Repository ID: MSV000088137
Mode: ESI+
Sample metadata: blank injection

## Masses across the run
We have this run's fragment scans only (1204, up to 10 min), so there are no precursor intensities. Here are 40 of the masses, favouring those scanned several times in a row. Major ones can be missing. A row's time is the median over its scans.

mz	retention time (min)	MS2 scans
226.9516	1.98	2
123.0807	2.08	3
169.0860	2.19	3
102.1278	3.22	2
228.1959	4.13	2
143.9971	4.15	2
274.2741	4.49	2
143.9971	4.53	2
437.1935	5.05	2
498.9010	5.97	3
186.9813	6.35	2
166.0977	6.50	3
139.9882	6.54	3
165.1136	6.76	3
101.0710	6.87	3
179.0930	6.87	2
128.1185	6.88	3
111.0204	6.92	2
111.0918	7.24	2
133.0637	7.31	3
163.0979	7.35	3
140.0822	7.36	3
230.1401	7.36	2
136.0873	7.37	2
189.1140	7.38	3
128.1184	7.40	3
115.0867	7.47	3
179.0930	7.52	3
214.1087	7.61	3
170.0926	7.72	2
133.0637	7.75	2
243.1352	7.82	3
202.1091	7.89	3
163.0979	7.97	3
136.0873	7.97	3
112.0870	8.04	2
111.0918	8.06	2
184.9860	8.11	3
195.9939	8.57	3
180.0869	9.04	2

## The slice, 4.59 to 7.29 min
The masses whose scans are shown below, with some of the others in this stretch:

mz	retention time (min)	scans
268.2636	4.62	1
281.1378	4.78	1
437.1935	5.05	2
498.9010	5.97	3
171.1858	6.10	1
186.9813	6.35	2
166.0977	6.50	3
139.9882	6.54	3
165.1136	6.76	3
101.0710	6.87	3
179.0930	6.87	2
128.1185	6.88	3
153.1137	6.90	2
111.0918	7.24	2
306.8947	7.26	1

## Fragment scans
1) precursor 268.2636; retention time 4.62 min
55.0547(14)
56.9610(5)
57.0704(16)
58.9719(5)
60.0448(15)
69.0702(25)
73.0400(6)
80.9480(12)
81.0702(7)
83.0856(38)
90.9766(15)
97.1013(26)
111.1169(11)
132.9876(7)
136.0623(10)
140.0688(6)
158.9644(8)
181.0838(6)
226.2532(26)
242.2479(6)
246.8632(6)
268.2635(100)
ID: The ion is C17H34NO+. A better scan would help confirm this.
Structure candidates for C17H33NO [M+H]+, most likely first: N-[(E)-pentadec-2-enyl]acetamide, CCCCCCCCCCCCC=CCNC(C)=O (0.11); not listed (0.89)

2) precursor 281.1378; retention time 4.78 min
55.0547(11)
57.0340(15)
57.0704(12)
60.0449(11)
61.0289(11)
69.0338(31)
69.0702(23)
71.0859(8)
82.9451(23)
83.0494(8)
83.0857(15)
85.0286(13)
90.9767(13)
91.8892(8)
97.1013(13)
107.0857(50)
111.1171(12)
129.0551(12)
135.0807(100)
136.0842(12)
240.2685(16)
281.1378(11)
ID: C15H21O5+; most likely C15H20O5 as [M+H]+. No structure assigned. A better scan would help confirm this.
Structure candidates for C15H20O5 [M+H]+, most likely first: 2-(2-butanoyloxyethoxy)ethyl benzoate, CCCC(=O)OCCOCCOC(=O)c1ccccc1 (0.11); 2-[2-(2-methylpropanoyloxy)ethoxy]ethyl benzoate, CC(C)C(=O)OCCOCCOC(=O)c1ccccc1 (0.08); not listed (0.81)

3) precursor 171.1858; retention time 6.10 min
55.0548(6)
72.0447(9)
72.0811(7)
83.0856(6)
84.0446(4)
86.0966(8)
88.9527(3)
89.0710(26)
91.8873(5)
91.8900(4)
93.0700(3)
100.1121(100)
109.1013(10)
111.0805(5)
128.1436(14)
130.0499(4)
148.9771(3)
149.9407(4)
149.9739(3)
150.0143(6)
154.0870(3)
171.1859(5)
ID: Peaks explained: 128.1436 C8H18N+, 100.1121 C6H14N+, 86.0966 C5H12N+. C10H23N2+; most likely C10H22N2 as [M+H]+. No structure assigned.

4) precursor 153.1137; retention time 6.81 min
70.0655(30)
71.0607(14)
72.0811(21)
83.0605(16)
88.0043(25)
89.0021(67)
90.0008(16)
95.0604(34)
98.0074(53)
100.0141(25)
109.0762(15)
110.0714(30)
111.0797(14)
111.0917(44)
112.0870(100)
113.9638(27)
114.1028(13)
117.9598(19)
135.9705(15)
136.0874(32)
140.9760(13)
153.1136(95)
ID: The ion is C7H13N4+. A better scan would help confirm this.

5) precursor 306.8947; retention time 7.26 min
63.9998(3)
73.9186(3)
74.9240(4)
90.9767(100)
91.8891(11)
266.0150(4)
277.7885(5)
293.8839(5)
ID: Likely inorganic or metal-containing ion.

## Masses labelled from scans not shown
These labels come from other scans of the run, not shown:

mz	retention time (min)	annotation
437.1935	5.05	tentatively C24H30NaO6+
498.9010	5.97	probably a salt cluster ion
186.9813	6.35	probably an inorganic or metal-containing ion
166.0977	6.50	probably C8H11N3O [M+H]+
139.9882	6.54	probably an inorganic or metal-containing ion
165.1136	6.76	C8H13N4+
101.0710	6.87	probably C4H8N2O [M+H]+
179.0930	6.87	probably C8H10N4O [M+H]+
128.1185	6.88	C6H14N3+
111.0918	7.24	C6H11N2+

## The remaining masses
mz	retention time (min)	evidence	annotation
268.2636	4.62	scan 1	probably C17H34NO+
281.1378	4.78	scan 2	probably C15H20O5 [M+H]+
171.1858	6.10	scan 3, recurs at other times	probably C10H22N2 [M+H]+ (perhaps background, or a peak's tail)
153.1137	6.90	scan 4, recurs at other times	probably C7H13N4+ (perhaps background, or a peak's tail)
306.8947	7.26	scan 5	probably an inorganic or metal-containing ion